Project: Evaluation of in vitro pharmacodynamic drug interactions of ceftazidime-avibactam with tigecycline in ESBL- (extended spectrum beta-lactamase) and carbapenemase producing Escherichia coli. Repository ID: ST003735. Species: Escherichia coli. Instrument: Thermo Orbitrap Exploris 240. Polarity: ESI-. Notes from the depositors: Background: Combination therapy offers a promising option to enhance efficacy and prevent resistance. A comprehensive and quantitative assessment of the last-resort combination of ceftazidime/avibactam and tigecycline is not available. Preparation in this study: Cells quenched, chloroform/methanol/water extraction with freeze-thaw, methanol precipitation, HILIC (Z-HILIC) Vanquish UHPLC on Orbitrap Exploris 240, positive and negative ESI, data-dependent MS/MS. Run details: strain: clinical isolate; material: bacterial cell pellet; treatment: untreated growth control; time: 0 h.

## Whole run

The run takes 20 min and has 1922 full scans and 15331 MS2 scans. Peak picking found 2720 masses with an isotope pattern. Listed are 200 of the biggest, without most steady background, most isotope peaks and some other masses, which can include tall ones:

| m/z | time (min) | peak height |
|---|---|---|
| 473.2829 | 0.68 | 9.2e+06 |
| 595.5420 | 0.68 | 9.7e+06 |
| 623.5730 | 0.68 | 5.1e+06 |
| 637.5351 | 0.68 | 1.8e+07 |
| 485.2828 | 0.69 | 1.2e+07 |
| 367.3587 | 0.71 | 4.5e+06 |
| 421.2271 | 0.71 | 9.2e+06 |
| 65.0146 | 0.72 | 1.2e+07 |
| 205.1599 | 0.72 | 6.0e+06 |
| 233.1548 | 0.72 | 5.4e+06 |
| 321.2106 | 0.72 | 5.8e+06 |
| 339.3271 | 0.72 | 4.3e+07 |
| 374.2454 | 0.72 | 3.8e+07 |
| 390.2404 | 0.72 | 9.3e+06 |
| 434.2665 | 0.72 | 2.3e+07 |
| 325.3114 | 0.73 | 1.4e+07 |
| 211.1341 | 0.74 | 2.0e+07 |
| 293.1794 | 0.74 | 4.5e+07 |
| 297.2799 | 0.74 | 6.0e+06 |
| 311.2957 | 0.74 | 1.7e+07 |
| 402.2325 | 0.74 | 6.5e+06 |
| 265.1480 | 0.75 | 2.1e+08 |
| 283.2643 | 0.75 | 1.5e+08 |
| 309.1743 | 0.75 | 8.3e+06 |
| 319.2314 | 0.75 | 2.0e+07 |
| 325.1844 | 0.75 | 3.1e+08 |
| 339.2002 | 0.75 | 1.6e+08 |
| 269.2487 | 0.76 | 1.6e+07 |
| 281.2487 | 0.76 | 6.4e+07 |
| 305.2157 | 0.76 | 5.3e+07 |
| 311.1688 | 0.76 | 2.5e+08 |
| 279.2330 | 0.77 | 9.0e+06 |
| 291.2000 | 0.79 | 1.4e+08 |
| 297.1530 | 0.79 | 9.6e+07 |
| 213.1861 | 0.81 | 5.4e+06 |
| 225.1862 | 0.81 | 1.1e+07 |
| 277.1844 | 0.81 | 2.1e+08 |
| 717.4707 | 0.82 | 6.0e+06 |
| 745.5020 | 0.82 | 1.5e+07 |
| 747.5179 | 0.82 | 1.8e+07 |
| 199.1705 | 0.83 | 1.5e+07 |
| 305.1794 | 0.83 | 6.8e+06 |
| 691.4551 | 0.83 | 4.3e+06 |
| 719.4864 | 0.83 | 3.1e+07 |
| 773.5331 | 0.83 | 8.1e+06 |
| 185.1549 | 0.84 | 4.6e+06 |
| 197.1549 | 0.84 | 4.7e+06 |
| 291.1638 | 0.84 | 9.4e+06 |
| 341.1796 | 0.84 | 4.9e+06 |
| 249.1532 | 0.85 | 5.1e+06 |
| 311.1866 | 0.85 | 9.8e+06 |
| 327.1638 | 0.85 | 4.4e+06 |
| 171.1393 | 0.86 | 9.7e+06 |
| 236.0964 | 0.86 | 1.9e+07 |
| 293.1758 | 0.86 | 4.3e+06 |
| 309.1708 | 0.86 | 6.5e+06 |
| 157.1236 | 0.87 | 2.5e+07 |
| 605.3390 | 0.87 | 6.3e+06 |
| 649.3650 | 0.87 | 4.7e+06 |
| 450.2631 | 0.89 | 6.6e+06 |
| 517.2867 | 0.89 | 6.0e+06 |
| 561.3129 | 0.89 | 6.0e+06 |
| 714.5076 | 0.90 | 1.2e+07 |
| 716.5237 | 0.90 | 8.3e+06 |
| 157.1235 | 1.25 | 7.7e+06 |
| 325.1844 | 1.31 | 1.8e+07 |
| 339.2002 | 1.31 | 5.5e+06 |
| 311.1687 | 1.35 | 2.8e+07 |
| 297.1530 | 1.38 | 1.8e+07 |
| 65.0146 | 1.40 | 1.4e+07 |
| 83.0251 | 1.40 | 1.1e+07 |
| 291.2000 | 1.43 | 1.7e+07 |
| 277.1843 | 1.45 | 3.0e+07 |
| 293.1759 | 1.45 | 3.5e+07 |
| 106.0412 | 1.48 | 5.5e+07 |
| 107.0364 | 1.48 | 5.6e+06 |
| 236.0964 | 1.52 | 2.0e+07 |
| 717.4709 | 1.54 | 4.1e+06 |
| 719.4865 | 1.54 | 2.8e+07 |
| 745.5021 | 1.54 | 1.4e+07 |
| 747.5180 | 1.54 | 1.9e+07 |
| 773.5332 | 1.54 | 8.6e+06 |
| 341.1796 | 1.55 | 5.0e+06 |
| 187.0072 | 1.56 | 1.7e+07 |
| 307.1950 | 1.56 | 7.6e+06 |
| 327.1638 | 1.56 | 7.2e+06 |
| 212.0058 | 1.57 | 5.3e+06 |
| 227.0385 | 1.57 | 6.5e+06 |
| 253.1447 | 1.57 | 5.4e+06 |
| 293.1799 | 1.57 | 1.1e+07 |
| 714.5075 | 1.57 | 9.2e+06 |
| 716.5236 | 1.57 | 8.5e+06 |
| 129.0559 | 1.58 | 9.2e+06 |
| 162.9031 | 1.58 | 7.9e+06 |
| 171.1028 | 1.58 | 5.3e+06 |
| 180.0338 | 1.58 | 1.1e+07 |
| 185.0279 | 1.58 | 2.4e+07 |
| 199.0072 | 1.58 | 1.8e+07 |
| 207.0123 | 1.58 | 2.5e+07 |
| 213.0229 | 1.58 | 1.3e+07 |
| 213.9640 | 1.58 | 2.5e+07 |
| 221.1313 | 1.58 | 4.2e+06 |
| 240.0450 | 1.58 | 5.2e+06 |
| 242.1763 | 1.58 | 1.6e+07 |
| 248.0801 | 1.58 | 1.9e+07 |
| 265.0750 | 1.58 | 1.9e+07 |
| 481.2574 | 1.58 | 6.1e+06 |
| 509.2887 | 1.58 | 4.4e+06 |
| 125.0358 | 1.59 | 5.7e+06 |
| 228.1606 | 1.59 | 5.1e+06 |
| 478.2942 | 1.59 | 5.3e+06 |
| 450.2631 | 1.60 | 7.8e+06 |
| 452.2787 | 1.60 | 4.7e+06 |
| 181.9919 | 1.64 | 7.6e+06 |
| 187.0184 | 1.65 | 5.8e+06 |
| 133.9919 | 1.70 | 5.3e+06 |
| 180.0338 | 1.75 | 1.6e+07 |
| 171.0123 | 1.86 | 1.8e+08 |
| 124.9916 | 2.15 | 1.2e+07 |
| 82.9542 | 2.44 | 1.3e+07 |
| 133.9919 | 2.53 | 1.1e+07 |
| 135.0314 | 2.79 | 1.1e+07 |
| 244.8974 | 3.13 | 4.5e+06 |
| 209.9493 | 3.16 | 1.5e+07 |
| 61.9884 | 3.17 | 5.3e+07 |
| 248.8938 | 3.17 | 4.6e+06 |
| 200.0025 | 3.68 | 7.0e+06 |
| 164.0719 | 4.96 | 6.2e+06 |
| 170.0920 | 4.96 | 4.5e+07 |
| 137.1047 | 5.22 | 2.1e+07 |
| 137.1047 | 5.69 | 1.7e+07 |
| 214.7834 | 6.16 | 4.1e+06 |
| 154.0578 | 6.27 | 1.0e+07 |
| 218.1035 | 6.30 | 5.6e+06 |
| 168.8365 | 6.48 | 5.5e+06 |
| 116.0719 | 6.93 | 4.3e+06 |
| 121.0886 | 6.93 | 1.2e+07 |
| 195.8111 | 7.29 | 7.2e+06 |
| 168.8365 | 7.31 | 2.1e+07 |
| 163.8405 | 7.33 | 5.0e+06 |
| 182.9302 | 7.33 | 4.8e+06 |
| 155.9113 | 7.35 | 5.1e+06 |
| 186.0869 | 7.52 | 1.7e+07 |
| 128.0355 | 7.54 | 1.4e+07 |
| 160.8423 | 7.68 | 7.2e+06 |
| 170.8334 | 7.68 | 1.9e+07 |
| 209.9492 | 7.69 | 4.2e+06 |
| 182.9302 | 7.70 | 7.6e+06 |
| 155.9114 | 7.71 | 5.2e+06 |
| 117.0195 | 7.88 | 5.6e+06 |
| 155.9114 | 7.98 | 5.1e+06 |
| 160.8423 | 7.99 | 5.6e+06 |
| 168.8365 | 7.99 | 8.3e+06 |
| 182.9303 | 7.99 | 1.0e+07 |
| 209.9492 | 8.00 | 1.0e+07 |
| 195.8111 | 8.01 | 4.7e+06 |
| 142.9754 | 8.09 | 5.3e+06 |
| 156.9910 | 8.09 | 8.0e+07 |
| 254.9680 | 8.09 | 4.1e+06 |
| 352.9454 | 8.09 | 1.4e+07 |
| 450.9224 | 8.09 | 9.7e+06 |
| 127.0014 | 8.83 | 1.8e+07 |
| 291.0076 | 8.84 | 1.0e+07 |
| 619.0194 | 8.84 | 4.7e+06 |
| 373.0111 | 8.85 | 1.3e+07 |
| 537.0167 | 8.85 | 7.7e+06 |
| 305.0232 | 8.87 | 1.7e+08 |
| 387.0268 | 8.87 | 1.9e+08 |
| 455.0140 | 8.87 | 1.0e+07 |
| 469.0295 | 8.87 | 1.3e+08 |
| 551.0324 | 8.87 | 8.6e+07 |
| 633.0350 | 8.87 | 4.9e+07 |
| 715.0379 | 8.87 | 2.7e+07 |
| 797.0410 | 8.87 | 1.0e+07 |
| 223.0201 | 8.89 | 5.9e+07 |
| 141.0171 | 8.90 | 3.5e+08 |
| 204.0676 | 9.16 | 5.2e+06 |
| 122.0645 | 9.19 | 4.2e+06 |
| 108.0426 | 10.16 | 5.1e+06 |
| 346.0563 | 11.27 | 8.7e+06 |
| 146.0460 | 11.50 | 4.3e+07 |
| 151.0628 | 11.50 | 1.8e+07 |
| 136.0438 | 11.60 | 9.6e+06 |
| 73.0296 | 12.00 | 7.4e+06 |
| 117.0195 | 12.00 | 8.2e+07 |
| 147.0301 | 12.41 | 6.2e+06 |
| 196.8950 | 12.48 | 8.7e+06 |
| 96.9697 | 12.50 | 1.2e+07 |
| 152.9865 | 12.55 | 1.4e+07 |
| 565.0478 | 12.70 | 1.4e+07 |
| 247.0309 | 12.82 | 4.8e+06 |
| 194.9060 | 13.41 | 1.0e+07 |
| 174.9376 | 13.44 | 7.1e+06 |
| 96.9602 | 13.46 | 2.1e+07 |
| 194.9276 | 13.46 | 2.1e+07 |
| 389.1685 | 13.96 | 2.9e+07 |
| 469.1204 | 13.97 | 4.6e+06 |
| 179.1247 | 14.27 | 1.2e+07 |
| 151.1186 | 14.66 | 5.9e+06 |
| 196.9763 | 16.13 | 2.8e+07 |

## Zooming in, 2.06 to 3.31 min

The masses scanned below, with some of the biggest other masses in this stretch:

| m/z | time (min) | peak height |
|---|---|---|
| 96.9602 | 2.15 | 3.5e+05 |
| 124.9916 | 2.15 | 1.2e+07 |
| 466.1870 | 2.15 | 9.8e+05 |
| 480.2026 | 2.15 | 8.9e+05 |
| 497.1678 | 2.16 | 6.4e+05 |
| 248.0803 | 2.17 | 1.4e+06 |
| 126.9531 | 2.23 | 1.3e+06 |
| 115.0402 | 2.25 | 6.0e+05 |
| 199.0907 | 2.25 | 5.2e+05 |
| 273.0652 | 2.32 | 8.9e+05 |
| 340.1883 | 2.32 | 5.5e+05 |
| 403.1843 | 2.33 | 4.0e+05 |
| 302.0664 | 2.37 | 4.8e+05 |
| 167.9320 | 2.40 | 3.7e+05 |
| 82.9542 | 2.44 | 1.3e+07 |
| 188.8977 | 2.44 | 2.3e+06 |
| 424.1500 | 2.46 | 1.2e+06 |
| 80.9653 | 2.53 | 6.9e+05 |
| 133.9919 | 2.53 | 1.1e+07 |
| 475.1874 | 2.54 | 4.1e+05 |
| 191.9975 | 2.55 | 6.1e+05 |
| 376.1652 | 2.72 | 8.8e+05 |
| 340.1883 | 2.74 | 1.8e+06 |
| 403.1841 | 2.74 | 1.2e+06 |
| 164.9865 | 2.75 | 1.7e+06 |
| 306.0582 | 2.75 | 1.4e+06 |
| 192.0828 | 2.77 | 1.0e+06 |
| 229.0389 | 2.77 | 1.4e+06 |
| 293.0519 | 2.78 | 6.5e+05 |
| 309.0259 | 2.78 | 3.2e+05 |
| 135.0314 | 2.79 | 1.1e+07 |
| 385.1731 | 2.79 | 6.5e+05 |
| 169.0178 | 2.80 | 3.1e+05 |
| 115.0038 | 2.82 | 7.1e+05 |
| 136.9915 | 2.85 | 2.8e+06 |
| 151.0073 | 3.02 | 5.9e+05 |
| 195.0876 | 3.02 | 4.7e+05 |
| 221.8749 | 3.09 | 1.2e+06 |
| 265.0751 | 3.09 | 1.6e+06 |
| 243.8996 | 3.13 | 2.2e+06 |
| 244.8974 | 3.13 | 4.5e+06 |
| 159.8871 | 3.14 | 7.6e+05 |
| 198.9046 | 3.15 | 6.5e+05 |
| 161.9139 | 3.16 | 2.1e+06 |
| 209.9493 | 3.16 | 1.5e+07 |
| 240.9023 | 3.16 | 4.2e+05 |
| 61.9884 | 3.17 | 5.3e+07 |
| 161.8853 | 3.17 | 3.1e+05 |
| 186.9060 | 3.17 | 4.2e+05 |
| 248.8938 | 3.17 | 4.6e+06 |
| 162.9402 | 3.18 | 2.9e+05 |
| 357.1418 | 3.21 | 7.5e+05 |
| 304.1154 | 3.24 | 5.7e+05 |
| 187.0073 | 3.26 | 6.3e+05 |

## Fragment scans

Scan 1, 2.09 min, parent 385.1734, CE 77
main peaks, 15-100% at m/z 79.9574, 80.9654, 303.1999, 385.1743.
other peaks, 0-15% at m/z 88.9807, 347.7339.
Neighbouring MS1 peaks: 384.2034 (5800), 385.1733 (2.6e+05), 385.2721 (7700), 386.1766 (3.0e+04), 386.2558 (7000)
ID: C16H33O6S2-; most likely C16H34O6S2 as [M-H]-. No structure assigned. Confidence 0.99.
Candidates for C16H34O6S2 [M-H]-, with the chance of each:
- 24% hexadecane-1,2-disulfonic acid, CCCCCCCCCCCCCCC(CS(=O)(=O)O)S(=O)(=O)O
- 6% hexadecane-1,1-disulfonic acid, CCCCCCCCCCCCCCCC(S(=O)(=O)O)S(=O)(=O)O
- 4% CCCCCCCC(C(CCCCCCC)S(=O)(=O)O)S(=O)(=O)O (in silico)
- 66% none of these
Fragment ions:
- 80.9654 HO3S-
- 303.1999 C16H31O3S- loss of H2O3S
- 385.1743 C16H33O6S2- (precursor)

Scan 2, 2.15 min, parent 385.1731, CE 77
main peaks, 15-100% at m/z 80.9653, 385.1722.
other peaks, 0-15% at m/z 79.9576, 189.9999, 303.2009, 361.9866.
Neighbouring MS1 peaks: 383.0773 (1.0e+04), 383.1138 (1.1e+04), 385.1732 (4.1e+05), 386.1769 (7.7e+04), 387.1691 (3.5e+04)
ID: C16H33O6S2-; most likely C16H34O6S2 as [M-H]-. No structure assigned. Confidence 0.98.
Candidates for C16H34O6S2 [M-H]-, with the chance of each:
- 24% hexadecane-1,2-disulfonic acid, CCCCCCCCCCCCCCC(CS(=O)(=O)O)S(=O)(=O)O
- 6% hexadecane-1,1-disulfonic acid, CCCCCCCCCCCCCCCC(S(=O)(=O)O)S(=O)(=O)O
- 4% CCCCCCCC(C(CCCCCCC)S(=O)(=O)O)S(=O)(=O)O (in silico)
- 66% none of these
Fragment ions:
- 80.9653 HO3S-
- 303.2009 C16H31O3S- loss of H2O3S
- 385.1722 C16H33O6S2- (precursor)

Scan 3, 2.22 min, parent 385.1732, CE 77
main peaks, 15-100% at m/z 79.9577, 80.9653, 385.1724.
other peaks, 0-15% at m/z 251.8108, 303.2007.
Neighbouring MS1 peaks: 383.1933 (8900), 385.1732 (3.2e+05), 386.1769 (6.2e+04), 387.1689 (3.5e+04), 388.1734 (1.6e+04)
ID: C16H33O6S2-; most likely C16H34O6S2 as [M-H]-. No structure assigned. Confidence 0.99.
Candidates for C16H34O6S2 [M-H]-, with the chance of each:
- 24% hexadecane-1,2-disulfonic acid, CCCCCCCCCCCCCCC(CS(=O)(=O)O)S(=O)(=O)O
- 6% hexadecane-1,1-disulfonic acid, CCCCCCCCCCCCCCCC(S(=O)(=O)O)S(=O)(=O)O
- 4% CCCCCCCC(C(CCCCCCC)S(=O)(=O)O)S(=O)(=O)O (in silico)
- 66% none of these
Fragment ions:
- 80.9653 HO3S-
- 303.2007 C16H31O3S- loss of H2O3S
- 385.1724 C16H33O6S2- (precursor)

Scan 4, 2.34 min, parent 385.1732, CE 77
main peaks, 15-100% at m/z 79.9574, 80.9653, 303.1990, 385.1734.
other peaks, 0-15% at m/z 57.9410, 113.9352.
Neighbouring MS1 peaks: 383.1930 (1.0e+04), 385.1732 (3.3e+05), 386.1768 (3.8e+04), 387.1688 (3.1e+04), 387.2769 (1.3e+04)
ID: Composition C16H33O6S2-; not identified further. Confidence 0.99.
Fragment ions:
- 80.9653 HO3S-
- 385.1734 C16H33O6S2- (precursor)

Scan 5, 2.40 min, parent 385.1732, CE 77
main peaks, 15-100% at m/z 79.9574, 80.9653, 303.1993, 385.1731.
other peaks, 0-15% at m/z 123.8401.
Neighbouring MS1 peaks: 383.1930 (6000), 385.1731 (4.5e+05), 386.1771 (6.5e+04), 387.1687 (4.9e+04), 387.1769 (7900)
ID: Composition C16H33O6S2-; not identified further. Confidence 0.99.
Fragment ions:
- 80.9653 HO3S-
- 303.1993 C16H31O3S- loss of H2O3S
- 385.1731 C16H33O6S2- (precursor)

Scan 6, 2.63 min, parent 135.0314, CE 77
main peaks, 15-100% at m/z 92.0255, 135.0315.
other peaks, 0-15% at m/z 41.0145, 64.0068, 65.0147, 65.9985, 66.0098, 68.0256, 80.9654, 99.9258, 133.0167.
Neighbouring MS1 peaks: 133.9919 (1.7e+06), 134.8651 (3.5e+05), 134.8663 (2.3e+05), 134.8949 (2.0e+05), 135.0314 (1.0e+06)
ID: Composition C5H3N4O-; not identified further. Confidence 1.00.
Fragment ions:
- 65.0147 C3HN2- loss of C2H2N2O
- 92.0255 C4H2N3- loss of HNCO
- 135.0315 C5H3N4O- (precursor)

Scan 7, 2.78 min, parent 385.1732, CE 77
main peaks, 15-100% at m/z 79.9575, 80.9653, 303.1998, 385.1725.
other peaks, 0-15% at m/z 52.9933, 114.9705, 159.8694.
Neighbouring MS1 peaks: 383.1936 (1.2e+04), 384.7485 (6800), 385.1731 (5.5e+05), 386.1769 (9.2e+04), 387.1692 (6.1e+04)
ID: Composition C16H33O6S2-; not identified further. Confidence 0.99.
Fragment ions:
- 80.9653 HO3S-
- 303.1998 C16H31O3S- loss of H2O3S
- 385.1725 C16H33O6S2- (precursor)

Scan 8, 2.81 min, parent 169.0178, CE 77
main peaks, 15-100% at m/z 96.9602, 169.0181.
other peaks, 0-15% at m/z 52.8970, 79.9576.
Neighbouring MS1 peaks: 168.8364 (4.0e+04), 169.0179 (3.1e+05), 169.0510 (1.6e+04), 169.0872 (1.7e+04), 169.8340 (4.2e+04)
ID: C4H9O5S-; most likely C4H10O5S as [M-H]-. No structure assigned. Confidence 0.90.
Candidates for C4H10O5S [M-H]-, with the chance of each:
- 28% 2,3-dihydroxybutane-1-sulfonic acid, CC(O)C(O)CS(=O)(=O)O
- 3% (2-hydroxy-2-methylpropyl) hydrogen sulfate, CC(C)(O)COS(=O)(=O)O (in silico)
- 69% none of these
Fragment ions:
- 96.9602 HO4S- loss of C4H8O
- 169.0181 C4H9O5S- (precursor)

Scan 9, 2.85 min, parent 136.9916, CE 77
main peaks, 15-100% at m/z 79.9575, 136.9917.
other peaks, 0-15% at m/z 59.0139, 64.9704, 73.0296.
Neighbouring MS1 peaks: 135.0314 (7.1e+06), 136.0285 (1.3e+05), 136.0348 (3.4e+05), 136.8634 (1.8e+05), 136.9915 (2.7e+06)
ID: C3H5O4S-; most likely C3H6O4S as [M-H]-. No structure assigned. Confidence 0.99.
Candidates for C3H6O4S [M-H]-, with the chance of each:
- 12% 2-oxopropane-1-sulfonic acid, CC(=O)CS(=O)(=O)O
- 4% oxiran-2-ylmethanesulfonic acid, O=S(=O)(O)CC1CO1
- 84% none of these
Fragment ions:
- 59.0139 C2H3O2- loss of CH2O2S
- 64.9704 HO2S- loss of C3H4O2
- 73.0296 C3H5O2- loss of O2S
- 136.9917 C3H5O4S- (precursor)

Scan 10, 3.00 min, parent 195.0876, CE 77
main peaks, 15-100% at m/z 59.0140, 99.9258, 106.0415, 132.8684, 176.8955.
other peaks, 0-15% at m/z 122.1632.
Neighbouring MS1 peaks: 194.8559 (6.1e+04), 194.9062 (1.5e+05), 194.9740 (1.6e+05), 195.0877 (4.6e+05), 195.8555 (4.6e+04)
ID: No confident formula. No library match.

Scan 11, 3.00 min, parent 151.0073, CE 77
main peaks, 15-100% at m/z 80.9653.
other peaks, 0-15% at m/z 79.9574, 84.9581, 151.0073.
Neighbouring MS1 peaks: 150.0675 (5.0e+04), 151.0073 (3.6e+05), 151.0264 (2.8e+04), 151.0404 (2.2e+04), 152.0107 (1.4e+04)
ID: C4H7O4S-; most likely C4H8O4S as [M-H]-. No structure assigned. Confidence 0.88.
Candidates for C4H8O4S [M-H]-, with the chance of each:
- 9% 3-oxobutane-1-sulfonic acid, CC(=O)CCS(=O)(=O)O
- 7% C=C(CO)CS(=O)(=O)O (in silico)
- 3% 1-hydroxybut-2-ene-2-sulfonic acid, CC=C(CO)S(=O)(=O)O (in silico)
- 81% none of these
Fragment ions:
- 80.9653 HO3S- loss of C4H6O
- 151.0073 C4H7O4S- (precursor)

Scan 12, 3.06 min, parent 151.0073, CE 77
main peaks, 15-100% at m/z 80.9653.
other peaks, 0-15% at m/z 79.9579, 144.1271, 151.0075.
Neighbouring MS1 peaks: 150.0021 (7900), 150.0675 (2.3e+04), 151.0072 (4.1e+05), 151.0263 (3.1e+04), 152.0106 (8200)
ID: C4H7O4S-; most likely C4H8O4S as [M-H]-. No structure assigned. Confidence 0.86.
Candidates for C4H8O4S [M-H]-, with the chance of each:
- 10% 3-oxobutane-1-sulfonic acid, CC(=O)CCS(=O)(=O)O
- 7% C=C(CO)CS(=O)(=O)O (in silico)
- 3% 1-hydroxybut-2-ene-2-sulfonic acid, CC=C(CO)S(=O)(=O)O (in silico)
- 80% none of these
Fragment ions:
- 80.9653 HO3S- loss of C4H6O
- 151.0075 C4H7O4S- (precursor)

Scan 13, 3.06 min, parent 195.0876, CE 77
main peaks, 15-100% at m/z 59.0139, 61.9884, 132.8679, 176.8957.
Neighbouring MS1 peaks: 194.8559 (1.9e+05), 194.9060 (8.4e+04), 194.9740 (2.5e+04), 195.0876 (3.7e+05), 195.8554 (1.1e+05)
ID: Best ion formula, uncertain: C7H15O6-. Some main peaks are unassigned, so the spectrum may be mixed.

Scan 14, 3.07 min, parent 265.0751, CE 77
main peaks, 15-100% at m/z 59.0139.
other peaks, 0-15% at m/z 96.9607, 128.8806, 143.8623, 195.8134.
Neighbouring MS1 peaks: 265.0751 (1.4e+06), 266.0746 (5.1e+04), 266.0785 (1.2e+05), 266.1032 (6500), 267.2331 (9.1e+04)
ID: Best ion formula, uncertain: C10H17O6S-. Confidence 0.71.
Fragment ions:
- 59.0139 C2H3O2-
- 96.9607 HO4S- loss of C10H16O2

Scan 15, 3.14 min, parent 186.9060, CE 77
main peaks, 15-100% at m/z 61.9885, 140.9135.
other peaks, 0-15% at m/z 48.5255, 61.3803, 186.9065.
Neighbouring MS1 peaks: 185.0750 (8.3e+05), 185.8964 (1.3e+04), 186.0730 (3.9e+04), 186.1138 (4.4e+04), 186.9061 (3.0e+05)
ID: Likely inorganic or metal-containing ion. Confidence 0.80.

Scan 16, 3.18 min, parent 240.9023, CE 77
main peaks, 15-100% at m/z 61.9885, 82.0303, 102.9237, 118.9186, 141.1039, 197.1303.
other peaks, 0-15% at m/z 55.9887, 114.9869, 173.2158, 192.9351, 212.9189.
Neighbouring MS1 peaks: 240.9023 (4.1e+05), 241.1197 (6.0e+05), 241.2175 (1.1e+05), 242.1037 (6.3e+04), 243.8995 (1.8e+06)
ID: No confident formula. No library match. The spectrum may be mixed.

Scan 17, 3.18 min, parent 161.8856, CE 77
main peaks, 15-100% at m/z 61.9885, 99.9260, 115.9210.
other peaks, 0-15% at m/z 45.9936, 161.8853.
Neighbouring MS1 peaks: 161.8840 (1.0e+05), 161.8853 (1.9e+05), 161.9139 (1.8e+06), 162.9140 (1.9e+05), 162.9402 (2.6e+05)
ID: Likely inorganic or metal-containing ion. Confidence 0.65. The spectrum may be mixed.

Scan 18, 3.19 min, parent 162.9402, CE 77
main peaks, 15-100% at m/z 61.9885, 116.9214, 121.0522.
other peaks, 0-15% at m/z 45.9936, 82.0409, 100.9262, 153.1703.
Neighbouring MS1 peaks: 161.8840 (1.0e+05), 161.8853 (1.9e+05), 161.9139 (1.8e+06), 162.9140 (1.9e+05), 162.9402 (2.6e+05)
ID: No confident formula. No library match.

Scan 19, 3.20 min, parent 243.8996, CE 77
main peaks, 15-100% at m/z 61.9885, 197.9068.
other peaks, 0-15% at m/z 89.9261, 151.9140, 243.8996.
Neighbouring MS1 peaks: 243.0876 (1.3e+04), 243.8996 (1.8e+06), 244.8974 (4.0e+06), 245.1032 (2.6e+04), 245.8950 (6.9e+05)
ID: Likely inorganic or metal-containing ion. This scan alone may not settle the call. Confidence 0.78.

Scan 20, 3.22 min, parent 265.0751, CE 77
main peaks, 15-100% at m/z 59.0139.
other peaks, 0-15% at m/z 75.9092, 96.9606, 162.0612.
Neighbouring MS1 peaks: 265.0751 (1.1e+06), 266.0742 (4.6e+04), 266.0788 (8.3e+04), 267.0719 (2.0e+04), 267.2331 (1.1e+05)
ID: Best ion formula, uncertain: C10H17O6S-. Confidence 0.62.
Fragment ions:
- 59.0139 C2H3O2-
- 96.9606 HO4S- loss of C10H16O2

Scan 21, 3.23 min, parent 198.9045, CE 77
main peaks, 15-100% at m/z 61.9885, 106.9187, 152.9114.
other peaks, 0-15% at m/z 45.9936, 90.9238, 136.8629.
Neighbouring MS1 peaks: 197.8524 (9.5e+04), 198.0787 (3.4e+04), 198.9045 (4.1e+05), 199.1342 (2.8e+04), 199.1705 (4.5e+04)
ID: Likely inorganic or metal-containing ion. Confidence 0.80.

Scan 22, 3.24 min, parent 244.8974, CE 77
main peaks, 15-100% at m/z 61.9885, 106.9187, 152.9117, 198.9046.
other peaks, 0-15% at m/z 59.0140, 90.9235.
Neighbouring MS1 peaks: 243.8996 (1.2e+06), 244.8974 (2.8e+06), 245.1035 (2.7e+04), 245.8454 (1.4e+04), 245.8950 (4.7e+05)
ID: Likely inorganic or metal-containing ion. Confidence 0.80.

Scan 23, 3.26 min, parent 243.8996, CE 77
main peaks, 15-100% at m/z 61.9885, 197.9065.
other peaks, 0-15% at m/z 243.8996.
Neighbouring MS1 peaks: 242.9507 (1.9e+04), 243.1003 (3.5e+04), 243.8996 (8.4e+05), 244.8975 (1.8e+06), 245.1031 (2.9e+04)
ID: Likely inorganic or metal-containing ion. This scan alone may not settle the call. Confidence 0.78.

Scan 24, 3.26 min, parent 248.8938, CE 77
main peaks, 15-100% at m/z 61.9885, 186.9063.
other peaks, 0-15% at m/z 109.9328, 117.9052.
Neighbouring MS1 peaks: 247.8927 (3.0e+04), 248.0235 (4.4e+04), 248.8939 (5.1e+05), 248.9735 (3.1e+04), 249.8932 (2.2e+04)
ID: Likely inorganic or metal-containing ion. This scan alone may not settle the call. Confidence 0.78.

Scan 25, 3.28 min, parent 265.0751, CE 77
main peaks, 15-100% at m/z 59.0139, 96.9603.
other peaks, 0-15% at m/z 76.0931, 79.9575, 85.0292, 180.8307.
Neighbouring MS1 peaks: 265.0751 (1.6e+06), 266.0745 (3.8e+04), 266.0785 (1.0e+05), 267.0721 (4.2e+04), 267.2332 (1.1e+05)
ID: Best ion formula, uncertain: C10H17O6S-. This scan alone may not settle the call. Confidence 0.87.
Fragment ions:
- 59.0139 C2H3O2-
- 85.0292 C4H5O2- loss of C6H12O4S
- 96.9603 HO4S- loss of C10H16O2

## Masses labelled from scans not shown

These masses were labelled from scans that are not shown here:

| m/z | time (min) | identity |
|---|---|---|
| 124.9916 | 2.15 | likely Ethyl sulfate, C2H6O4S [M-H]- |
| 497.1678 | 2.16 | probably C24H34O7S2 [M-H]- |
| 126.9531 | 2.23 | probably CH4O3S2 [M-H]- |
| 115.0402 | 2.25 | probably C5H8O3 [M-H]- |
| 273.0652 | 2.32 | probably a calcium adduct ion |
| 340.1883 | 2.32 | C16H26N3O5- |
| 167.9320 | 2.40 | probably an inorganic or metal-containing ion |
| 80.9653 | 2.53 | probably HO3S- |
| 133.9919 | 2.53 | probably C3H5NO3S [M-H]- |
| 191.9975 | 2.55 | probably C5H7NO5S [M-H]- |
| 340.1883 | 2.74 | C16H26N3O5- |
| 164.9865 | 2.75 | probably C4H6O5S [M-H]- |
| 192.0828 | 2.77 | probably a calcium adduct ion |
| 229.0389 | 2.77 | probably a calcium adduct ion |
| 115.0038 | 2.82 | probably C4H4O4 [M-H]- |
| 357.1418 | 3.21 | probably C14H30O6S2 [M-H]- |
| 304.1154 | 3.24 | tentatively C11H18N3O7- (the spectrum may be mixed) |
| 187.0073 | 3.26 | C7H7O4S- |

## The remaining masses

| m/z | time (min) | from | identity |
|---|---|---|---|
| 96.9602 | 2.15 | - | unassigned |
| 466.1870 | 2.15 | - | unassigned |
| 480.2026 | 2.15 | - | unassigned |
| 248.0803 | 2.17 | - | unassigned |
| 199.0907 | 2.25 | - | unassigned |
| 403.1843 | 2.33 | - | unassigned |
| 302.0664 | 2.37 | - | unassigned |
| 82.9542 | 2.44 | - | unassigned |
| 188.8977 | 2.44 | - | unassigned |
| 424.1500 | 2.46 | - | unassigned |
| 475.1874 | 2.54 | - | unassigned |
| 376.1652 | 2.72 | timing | probably [M+Cl]- of the molecule that gives 340.1883 (C16H27N3O5) |
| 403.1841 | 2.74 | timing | probably [M+NO3]- of the molecule that gives 340.1883 (C16H27N3O5) |
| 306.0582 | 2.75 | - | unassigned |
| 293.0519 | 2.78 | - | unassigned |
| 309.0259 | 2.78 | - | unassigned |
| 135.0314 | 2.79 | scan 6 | C5H3N4O- |
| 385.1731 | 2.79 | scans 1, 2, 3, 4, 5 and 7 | probably C16H34O6S2 [M-H]- |
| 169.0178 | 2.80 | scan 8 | probably C4H10O5S [M-H]- |
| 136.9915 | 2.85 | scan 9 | probably C3H6O4S [M-H]- |
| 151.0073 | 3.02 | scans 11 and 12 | probably C4H8O4S [M-H]- |
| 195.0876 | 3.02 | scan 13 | tentatively C7H15O6- (the spectrum may be mixed) |
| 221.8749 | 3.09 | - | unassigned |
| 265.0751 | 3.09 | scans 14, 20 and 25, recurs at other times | tentatively C10H17O6S- (perhaps background, or a peak's tail) |
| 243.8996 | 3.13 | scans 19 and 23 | probably an inorganic or metal-containing ion |
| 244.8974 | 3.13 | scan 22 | probably an inorganic or metal-containing ion |
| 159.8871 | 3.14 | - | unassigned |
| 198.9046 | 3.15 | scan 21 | probably an inorganic or metal-containing ion |
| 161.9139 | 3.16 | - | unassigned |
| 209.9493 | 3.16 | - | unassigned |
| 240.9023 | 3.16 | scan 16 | unassigned |
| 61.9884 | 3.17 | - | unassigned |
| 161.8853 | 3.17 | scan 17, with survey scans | probably an isotope peak of 159.8871 |
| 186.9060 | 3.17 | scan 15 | probably an inorganic or metal-containing ion |
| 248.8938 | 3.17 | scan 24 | probably an inorganic or metal-containing ion |
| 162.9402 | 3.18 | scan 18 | unassigned |

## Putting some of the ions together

- At 2.74 min, 3 masses probably come from one molecule, C16H27N3O5: 340.1883 [M-H]-, 376.1652 [M+Cl]- and 403.1841 [M+NO3]-.